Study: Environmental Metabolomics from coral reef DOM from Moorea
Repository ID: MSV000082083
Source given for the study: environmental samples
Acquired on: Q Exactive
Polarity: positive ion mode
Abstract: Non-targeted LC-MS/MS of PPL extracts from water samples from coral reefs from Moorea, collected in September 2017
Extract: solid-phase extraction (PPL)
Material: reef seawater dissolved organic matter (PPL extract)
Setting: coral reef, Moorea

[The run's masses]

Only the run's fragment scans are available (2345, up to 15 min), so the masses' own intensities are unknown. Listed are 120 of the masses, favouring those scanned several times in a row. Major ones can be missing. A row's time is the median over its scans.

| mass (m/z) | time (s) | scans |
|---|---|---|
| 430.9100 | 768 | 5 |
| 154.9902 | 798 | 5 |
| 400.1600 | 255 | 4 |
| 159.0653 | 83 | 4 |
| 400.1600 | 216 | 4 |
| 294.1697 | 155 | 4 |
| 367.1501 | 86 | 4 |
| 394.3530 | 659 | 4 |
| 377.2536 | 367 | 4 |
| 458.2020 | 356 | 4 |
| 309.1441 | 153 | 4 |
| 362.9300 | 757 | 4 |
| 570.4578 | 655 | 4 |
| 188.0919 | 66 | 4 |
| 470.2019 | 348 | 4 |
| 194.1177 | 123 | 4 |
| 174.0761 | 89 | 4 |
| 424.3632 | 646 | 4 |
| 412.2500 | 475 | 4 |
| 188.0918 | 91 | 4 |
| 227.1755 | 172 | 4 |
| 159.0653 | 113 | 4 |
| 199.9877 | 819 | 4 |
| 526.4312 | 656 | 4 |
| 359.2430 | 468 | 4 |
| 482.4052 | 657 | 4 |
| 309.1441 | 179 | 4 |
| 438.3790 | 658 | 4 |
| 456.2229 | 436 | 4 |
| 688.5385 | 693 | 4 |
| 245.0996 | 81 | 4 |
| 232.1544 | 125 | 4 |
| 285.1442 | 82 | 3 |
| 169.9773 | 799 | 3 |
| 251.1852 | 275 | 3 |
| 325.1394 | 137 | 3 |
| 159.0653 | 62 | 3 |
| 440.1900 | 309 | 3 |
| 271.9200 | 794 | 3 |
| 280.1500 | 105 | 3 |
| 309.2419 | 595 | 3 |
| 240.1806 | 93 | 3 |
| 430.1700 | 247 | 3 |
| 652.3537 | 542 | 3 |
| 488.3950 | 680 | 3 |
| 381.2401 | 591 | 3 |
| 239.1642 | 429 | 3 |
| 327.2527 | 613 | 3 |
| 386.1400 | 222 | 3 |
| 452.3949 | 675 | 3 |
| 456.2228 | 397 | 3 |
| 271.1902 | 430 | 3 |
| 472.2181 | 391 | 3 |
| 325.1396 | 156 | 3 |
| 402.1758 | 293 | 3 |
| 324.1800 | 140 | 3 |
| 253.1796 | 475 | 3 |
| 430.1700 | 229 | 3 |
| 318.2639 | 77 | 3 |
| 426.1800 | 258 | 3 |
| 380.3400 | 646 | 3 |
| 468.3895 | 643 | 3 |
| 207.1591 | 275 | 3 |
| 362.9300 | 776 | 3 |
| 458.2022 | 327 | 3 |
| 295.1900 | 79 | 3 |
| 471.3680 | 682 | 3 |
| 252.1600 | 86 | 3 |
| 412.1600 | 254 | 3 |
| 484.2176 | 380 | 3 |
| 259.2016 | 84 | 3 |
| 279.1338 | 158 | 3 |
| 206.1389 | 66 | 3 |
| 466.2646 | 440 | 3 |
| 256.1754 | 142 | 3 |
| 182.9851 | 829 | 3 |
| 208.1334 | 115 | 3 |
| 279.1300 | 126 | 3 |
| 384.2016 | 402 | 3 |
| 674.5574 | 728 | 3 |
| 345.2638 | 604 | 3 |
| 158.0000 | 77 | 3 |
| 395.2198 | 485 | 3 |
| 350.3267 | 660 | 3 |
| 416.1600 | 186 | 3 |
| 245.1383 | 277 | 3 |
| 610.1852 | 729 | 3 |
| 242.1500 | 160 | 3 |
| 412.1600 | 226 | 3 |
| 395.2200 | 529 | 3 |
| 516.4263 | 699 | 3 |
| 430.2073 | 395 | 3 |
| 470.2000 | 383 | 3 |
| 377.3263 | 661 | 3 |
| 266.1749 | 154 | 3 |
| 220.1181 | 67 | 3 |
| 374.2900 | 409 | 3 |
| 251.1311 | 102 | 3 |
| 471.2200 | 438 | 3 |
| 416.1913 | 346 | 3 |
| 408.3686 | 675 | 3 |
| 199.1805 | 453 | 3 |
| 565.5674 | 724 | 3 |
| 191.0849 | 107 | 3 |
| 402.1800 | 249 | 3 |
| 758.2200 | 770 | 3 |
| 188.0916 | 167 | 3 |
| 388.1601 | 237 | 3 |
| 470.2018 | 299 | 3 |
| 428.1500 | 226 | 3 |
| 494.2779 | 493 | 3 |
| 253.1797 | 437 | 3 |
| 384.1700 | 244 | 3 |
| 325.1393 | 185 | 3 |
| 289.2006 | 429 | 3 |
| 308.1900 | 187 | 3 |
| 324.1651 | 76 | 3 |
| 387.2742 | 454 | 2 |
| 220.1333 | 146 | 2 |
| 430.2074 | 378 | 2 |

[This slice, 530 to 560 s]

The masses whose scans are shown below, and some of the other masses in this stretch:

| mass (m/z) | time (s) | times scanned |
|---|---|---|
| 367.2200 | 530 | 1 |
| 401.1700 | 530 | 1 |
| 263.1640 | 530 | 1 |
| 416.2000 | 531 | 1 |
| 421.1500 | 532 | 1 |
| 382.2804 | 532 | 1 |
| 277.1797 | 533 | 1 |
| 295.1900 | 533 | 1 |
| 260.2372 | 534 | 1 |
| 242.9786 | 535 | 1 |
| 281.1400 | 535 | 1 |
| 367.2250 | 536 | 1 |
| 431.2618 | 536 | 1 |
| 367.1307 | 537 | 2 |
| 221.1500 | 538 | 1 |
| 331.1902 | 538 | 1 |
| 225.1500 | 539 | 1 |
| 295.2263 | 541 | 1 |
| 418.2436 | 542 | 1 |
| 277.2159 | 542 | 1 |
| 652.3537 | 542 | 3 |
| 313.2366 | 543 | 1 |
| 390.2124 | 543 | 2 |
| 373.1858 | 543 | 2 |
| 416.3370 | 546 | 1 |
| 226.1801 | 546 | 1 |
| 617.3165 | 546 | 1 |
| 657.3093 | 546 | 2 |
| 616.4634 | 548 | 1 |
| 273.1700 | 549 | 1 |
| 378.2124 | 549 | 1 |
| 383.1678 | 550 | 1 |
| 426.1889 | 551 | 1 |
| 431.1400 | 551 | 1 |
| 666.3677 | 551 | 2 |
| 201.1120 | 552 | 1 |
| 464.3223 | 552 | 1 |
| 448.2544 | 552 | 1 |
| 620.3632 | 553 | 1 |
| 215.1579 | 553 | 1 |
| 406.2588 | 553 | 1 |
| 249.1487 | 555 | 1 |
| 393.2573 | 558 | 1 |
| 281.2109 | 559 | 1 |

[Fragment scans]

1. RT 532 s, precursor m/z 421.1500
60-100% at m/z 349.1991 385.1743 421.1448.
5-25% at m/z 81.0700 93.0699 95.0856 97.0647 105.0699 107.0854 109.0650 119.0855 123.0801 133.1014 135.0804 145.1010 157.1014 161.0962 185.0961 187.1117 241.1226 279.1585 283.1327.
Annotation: Losses from the precursor: HCl to 385.1743. By mass alone: 157.1014 C12H13+, 145.1010 C11H13+, 135.0804 C9H11O+, 133.1014 C10H13+, 123.0801 C8H11O+, 119.0855 C9H11+, 109.0650 C7H9O+, 107.0854 C8H11+, 105.0699 C8H9+, 97.0647 C6H9O+, 95.0856 C7H11+, 93.0699 C7H9+, 81.0700 C6H9+.

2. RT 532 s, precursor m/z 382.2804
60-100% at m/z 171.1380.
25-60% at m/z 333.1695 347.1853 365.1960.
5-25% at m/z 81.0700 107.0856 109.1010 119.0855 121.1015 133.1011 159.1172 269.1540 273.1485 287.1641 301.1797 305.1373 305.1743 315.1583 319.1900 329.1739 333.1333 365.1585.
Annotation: Likely formula C18H36O7 ([M+NH4]+, ion C18H40NO7+).

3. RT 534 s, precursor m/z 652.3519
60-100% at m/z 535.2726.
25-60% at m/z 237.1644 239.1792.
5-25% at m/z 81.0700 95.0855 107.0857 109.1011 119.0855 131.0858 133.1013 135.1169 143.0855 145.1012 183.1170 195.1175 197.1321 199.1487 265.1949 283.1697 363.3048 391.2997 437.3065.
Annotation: Likely formula C30H50O14 ([M+NH4]+, ion C30H54NO14+). A better scan would help confirm this. (p = 0.76).
Assigned peaks: 81.0700 C6H9+ | 95.0855 C7H11+ | 107.0857 C8H11+ | 109.1011 C8H13+ | 119.0855 C9H11+ | 131.0858 C10H11+ | 133.1013 C10H13+ | 135.1169 C10H15+ | 143.0855 C11H11+ | 145.1012 C11H13+ | 183.1170 C14H15+ | 195.1175 C15H15+ | 197.1321 C15H17+ | 199.1487 C15H19+ | 237.1644 C18H21+ | 239.1792 C18H23+ | 265.1949 C20H25+ | 283.1697 C19H23O2+ | 363.3048 C27H39+ | 391.2997 C28H39O+ | 437.3065 C29H41O3+

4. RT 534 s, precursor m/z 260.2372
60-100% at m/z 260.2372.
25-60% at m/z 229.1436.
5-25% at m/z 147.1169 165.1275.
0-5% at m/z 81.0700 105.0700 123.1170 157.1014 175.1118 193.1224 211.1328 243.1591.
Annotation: Best ion formula, uncertain: C18H30N+. Another ion of the same compound would help confirm this.

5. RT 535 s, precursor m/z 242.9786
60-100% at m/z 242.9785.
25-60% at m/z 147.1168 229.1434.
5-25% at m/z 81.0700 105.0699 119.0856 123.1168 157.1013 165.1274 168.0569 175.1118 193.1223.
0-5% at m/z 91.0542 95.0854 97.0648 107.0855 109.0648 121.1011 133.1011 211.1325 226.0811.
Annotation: Not annotated.

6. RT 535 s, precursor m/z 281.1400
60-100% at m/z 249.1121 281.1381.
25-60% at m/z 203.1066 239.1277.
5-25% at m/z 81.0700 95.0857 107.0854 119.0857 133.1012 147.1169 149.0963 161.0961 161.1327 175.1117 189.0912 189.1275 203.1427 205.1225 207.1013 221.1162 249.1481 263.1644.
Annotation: Likely formula C15H20O5 ([M+H]+, ion C15H21O5+). (p = 0.86).
Assigned peaks: 81.0700 C6H9+ | 95.0857 C7H11+ (C8H10O5 lost) | 107.0854 C8H11+ (C7H10O5 lost) | 119.0857 C9H11+ (C6H10O5 lost) | 133.1012 C10H13+ (C5H8O5 lost) | 147.1169 C11H15+ (C4H6O5 lost) | 149.0963 C10H13O+ (C5H8O4 lost) | 161.0961 C11H13O+ (C4H8O4 lost) | 161.1327 C12H17+ (C3H4O5 lost) | 175.1117 C12H15O+ (C3H6O4 lost) | 189.0912 C12H13O2+ (C3H8O3 lost) | 189.1275 C13H17O+ (C2H4O4 lost) | 203.1066 C13H15O2+ (C2H6O3 lost) | 203.1427 C14H19O+ (CH2O4 lost) | 205.1225 C13H17O2+ (C2H4O3 lost) | 207.1013 C12H15O3+ (C3H6O2 lost) | 239.1277 C13H19O4+ (C2H2O lost) | 249.1121 C14H17O4+ (CH4O lost) | 281.1381 C15H21O5+ (precursor)

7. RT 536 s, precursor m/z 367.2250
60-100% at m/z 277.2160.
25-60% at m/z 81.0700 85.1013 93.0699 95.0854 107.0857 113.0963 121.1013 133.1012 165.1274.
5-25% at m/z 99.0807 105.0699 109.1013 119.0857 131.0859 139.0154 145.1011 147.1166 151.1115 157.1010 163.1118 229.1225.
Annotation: Best ion formula, uncertain: C18H36ClO5+. (p = 0.61).
Assigned peaks: 81.0700 C6H9+ | 85.1013 C6H13+ | 93.0699 C7H9+ | 95.0854 C7H11+ | 99.0807 C6H11O+ | 105.0699 C8H9+ | 107.0857 C8H11+ | 109.1013 C8H13+ | 113.0963 C7H13O+ | 119.0857 C9H11+ | 121.1013 C9H13+ | 131.0859 C10H11+ | 133.1012 C10H13+ | 139.0154 C4H8ClO3+ | 145.1011 C11H13+ | 147.1166 C11H15+ | 151.1115 C10H15O+ | 157.1010 C12H13+ | 163.1118 C11H15O+ | 165.1274 C11H17O+ | 277.2160 C18H29O2+

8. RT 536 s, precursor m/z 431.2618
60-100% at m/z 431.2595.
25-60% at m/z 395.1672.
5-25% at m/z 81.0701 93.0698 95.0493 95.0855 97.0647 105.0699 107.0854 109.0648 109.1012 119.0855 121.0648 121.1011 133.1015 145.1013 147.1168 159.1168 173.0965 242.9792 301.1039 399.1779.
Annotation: Likely formula C20H40O8 ([M+Na]+, ion C20H40NaO8+). Another ion of the same compound would help confirm this. (p = 0.90).
Assigned peaks: 81.0701 C6H9+ | 93.0698 C7H9+ | 95.0493 C6H7O+ | 95.0855 C7H11+ | 97.0647 C6H9O+ | 105.0699 C8H9+ | 107.0854 C8H11+ | 109.0648 C7H9O+ | 109.1012 C8H13+ | 119.0855 C9H11+ | 121.0648 C8H9O+ | 121.1011 C9H13+ | 133.1015 C10H13+ | 145.1013 C11H13+ | 147.1168 C11H15+ | 159.1168 C12H15+ | 173.0965 C12H13O+ | 431.2595 C20H40NaO8+ (precursor)

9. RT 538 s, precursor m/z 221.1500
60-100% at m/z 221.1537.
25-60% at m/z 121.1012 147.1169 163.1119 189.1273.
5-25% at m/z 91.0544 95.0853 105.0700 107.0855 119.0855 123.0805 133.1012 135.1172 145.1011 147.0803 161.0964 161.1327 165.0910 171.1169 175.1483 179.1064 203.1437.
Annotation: By mass alone: 95.0853 C7H11+.

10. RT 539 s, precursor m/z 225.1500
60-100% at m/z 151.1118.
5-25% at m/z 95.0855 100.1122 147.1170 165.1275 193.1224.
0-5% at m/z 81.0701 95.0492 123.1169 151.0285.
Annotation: By mass alone: 165.1275 C11H17O+, 151.1118 C10H15O+, 147.1170 C11H15+, 95.0855 C7H11+.

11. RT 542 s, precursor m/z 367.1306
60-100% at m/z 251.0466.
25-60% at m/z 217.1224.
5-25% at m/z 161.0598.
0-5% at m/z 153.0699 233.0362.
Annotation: Best ion formula, uncertain: C20H24KO4+. A better scan would help confirm this. (p = 0.81).
Assigned peaks: 153.0699 C12H9+ | 161.0598 C10H9O2+ | 217.1224 C14H17O2+ (C6H7KO2 lost) | 233.0362 C14H10KO+ (C6H14O3 lost) | 251.0466 C14H12KO2+ (C6H12O2 lost)

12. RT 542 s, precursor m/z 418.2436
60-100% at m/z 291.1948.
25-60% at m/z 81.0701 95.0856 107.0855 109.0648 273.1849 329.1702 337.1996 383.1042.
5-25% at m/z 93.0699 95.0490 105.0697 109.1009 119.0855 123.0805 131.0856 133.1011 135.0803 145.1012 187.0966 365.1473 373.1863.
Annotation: Best ion formula, uncertain: C20H36NO8+. (p = 0.56).
Assigned peaks: 81.0701 C6H9+ | 93.0699 C7H9+ | 95.0490 C6H7O+ | 95.0856 C7H11+ | 105.0697 C8H9+ | 107.0855 C8H11+ | 109.0648 C7H9O+ | 109.1009 C8H13+ | 119.0855 C9H11+ | 123.0805 C8H11O+ | 131.0856 C10H11+ | 133.1011 C10H13+ | 135.0803 C9H11O+ | 145.1012 C11H13+ | 187.0966 C9H15O4+ | 273.1849 C18H25O2+ | 291.1948 C18H27O3+ | 373.1863 C18H29O8+ (C2H7N lost)

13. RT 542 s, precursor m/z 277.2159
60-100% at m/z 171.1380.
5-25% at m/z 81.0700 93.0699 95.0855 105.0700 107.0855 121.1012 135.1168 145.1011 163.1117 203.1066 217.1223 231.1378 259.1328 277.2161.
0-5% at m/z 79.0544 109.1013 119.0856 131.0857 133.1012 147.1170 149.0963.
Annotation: Ion formula C18H29O2+; adduct and structure open. (p = 1.00).
Assigned peaks: 79.0544 C6H7+ (C12H22O2 lost) | 81.0700 C6H9+ (C12H20O2 lost) | 93.0699 C7H9+ (C11H20O2 lost) | 95.0855 C7H11+ (C11H18O2 lost) | 105.0700 C8H9+ (C10H20O2 lost) | 107.0855 C8H11+ (C10H18O2 lost) | 109.1013 C8H13+ (C10H16O2 lost) | 119.0856 C9H11+ (C9H18O2 lost) | 121.1012 C9H13+ (C9H16O2 lost) | 131.0857 C10H11+ (C8H18O2 lost) | 133.1012 C10H13+ (C8H16O2 lost) | 135.1168 C10H15+ (C8H14O2 lost) | 145.1011 C11H13+ (C7H16O2 lost) | 147.1170 C11H15+ (C7H14O2 lost) | 149.0963 C10H13O+ (C8H16O lost) | 163.1117 C11H15O+ (C7H14O lost) | 171.1380 C10H19O2+ (C8H10 lost) | 277.2161 C18H29O2+ (precursor)

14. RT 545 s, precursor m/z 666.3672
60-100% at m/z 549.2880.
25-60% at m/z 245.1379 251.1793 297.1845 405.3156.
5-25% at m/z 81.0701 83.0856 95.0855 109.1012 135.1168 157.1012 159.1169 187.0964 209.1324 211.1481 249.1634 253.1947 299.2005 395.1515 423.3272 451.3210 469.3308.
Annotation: Best ion formula, uncertain: C31H56NO14+. A better scan would help confirm this. (p = 0.63).
Assigned peaks: 81.0701 C6H9+ | 83.0856 C6H11+ | 95.0855 C7H11+ | 109.1012 C8H13+ | 135.1168 C10H15+ | 157.1012 C12H13+ | 159.1169 C12H15+ | 187.0964 C9H15O4+ | 209.1324 C16H17+ | 211.1481 C16H19+ | 245.1379 C12H21O5+ | 249.1634 C19H21+ | 251.1793 C19H23+ | 253.1947 C19H25+ | 297.1845 C20H25O2+ | 299.2005 C20H27O2+ | 405.3156 C29H41O+ | 423.3272 C29H43O2+ | 451.3210 C30H43O3+ | 469.3308 C30H45O4+

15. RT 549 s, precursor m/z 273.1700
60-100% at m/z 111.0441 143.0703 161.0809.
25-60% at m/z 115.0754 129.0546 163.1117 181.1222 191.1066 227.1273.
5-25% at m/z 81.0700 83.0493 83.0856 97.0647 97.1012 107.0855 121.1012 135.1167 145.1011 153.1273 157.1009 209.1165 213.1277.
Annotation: Likely formula C14H24O5 ([M+H]+, ion C14H25O5+). A better scan would help confirm this. (p = 0.77).
Assigned peaks: 81.0700 C6H9+ (C8H16O5 lost) | 83.0493 C5H7O+ (C9H18O4 lost) | 83.0856 C6H11+ (C8H14O5 lost) | 97.0647 C6H9O+ (C8H16O4 lost) | 97.1012 C7H13+ (C7H12O5 lost) | 107.0855 C8H11+ (C6H14O5 lost) | 111.0441 C6H7O2+ (C8H18O3 lost) | 115.0754 C6H11O2+ (C8H14O3 lost) | 121.1012 C9H13+ (C5H12O5 lost) | 129.0546 C6H9O3+ (C8H16O2 lost) | 135.1167 C10H15+ (C4H10O5 lost) | 143.0703 C7H11O3+ (C7H14O2 lost) | 145.1011 C11H13+ | 153.1273 C10H17O+ (C4H8O4 lost) | 157.1009 C12H13+ | 161.0809 C7H13O4+ (C7H12O lost) | 163.1117 C11H15O+ | 181.1222 C11H17O2+ (C3H8O3 lost) | 191.1066 C12H15O2+ | 209.1165 C12H17O3+ | 227.1273 C12H19O4+ (C2H6O lost)

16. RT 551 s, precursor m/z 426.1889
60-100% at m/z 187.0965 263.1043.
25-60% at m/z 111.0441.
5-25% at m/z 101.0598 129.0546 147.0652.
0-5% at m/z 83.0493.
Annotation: Likely formula C18H29ClO8 ([M+NH4]+, ion C18H33ClNO8+). Another ion of the same compound would help confirm this. (p = 0.80).
Assigned peaks: 83.0493 C5H7O+ | 101.0598 C5H9O2+ | 111.0441 C6H7O2+ | 129.0546 C6H9O3+ | 147.0652 C6H11O4+ | 187.0965 C9H15O4+ | 263.1043 C12H20ClO4+ (C6H13NO4 lost)

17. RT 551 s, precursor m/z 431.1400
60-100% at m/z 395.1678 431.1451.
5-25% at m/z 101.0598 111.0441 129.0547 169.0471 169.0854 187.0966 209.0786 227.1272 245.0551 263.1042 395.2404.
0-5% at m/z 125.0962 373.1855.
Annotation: By mass alone: 129.0547 C6H9O3+, 111.0441 C6H7O2+, 101.0598 C5H9O2+.

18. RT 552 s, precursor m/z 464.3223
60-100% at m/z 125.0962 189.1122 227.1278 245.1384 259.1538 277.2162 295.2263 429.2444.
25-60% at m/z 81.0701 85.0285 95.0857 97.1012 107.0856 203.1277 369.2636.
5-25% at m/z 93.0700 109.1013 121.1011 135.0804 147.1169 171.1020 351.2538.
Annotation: Ranked ion formulas (unconfirmed): C23H46NO8+ 0.33. By mass alone: 171.1020 C9H15O3+, 147.1169 C11H15+, 135.0804 C9H11O+, 125.0962 C8H13O+, 121.1011 C9H13+, 109.1013 C8H13+, 107.0856 C8H11+, 97.1012 C7H13+, 95.0857 C7H11+, 93.0700 C7H9+, 85.0285 C4H5O2+, 81.0701 C6H9+.

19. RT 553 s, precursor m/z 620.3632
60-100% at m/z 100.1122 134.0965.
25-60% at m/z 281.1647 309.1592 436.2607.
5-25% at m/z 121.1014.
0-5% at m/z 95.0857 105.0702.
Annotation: By mass alone: 134.0965 C9H12N+, 121.1014 C9H13+, 100.1122 C6H14N+.

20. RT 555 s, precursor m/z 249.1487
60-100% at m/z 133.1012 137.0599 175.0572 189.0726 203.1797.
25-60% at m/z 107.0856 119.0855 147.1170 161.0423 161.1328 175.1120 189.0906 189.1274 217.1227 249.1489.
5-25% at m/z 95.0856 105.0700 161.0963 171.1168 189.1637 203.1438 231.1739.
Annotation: Ion formula C15H21O3+; adduct and structure open. (p = 1.00).
Assigned peaks: 95.0856 C7H11+ (C8H10O3 lost) | 105.0700 C8H9+ (C7H12O3 lost) | 107.0856 C8H11+ (C7H10O3 lost) | 119.0855 C9H11+ (C6H10O3 lost) | 133.1012 C10H13+ (C5H8O3 lost) | 137.0599 C8H9O2+ (C7H12O lost) | 147.1170 C11H15+ (C4H6O3 lost) | 161.0963 C11H13O+ (C4H8O2 lost) | 161.1328 C12H17+ (C3H4O3 lost) | 171.1168 C13H15+ (C2H6O3 lost) | 175.1120 C12H15O+ (C3H6O2 lost) | 189.0906 C12H13O2+ (C3H8O lost) | 189.1274 C13H17O+ (C2H4O2 lost) | 203.1438 C14H19O+ (CH2O2 lost) | 217.1227 C14H17O2+ (CH4O lost) | 249.1489 C15H21O3+ (precursor)

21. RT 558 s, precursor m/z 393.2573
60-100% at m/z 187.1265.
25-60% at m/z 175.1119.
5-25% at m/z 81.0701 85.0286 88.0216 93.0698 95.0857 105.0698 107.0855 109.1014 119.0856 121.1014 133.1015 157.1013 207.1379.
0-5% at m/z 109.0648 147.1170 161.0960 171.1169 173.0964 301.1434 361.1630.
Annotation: Ranked ion formulas (unconfirmed): C22H37N2O2S+ 0.60. Top candidate: [M+H]+ of C22H36N2O2S. Under C22H37N2O2S+: fragments: 207.1379 C13H19O2+, 187.1265 C9H19N2S+, 175.1119 C12H15O+, 173.0964 C12H13O+, 171.1169 C13H15+, 161.0960 C11H13O+, 157.1013 C12H13+, 147.1170 C11H15+, 133.1015 C10H13+, 121.1014 C9H13+, 119.0856 C9H11+, 109.1014 C8H13+, 109.0648 C7H9O+, 107.0855 C8H11+, 105.0698 C8H9+, 95.0857 C7H11+, 93.0698 C7H9+, 88.0216 C3H6NS+, 85.0286 C4H5O2+, 81.0701 C6H9+.

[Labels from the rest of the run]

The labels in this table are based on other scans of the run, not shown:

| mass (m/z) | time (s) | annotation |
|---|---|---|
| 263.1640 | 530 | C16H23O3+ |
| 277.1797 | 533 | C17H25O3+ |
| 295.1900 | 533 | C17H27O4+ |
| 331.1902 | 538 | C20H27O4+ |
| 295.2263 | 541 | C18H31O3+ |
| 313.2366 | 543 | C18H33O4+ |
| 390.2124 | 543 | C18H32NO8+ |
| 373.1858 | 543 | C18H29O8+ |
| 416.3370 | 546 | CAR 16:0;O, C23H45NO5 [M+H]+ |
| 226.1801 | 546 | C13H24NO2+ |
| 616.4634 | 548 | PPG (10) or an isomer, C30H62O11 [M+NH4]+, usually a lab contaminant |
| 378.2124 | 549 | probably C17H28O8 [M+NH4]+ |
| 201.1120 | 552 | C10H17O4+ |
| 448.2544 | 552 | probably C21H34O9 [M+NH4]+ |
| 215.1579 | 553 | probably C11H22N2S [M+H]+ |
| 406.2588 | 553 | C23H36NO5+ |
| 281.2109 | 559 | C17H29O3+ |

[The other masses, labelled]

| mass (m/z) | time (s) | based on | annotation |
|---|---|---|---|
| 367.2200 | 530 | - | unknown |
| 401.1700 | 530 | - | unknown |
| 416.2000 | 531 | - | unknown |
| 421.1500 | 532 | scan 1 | unknown |
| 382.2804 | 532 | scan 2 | probably C18H36O7 [M+NH4]+ |
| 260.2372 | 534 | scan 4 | tentatively C18H30N+ |
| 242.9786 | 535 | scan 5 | unknown |
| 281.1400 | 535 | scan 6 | probably C15H20O5 [M+H]+ |
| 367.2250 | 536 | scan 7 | tentatively C18H36ClO5+ |
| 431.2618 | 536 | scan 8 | probably C20H40O8 [M+Na]+ |
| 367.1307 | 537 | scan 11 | tentatively C20H24KO4+ |
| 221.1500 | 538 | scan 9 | unknown |
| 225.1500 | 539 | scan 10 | unknown |
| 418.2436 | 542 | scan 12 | tentatively C20H36NO8+ |
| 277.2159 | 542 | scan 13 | C18H29O2+ |
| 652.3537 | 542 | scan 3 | probably C30H50O14 [M+NH4]+ |
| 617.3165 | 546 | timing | probably [M+H-H2O]+ of the molecule that gives 652.3537 (C30H50O14) |
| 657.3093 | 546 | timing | probably [M+Na]+ of the molecule that gives 652.3537 (C30H50O14) |
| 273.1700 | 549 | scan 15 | probably C14H24O5 [M+H]+ |
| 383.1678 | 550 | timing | probably [M+Na]+ of the molecule that gives 378.2124 (C17H28O8) |
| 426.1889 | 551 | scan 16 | probably C18H29ClO8 [M+NH4]+ |
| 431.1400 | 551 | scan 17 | unknown |
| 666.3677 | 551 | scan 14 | tentatively C31H56NO14+ |
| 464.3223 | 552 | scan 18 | unknown |
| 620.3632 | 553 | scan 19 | unknown |
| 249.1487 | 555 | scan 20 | C15H21O3+ |
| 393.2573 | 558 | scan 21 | unknown |

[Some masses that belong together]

- At 542 s, 3 masses probably come from one molecule, C30H50O14: 652.3537 [M+NH4]+, 657.3093 [M+Na]+ and 617.3165 [M+H-H2O]+.
- At 549 s, 2 masses probably come from one molecule, C17H28O8: 378.2124 [M+NH4]+ and 383.1678 [M+Na]+.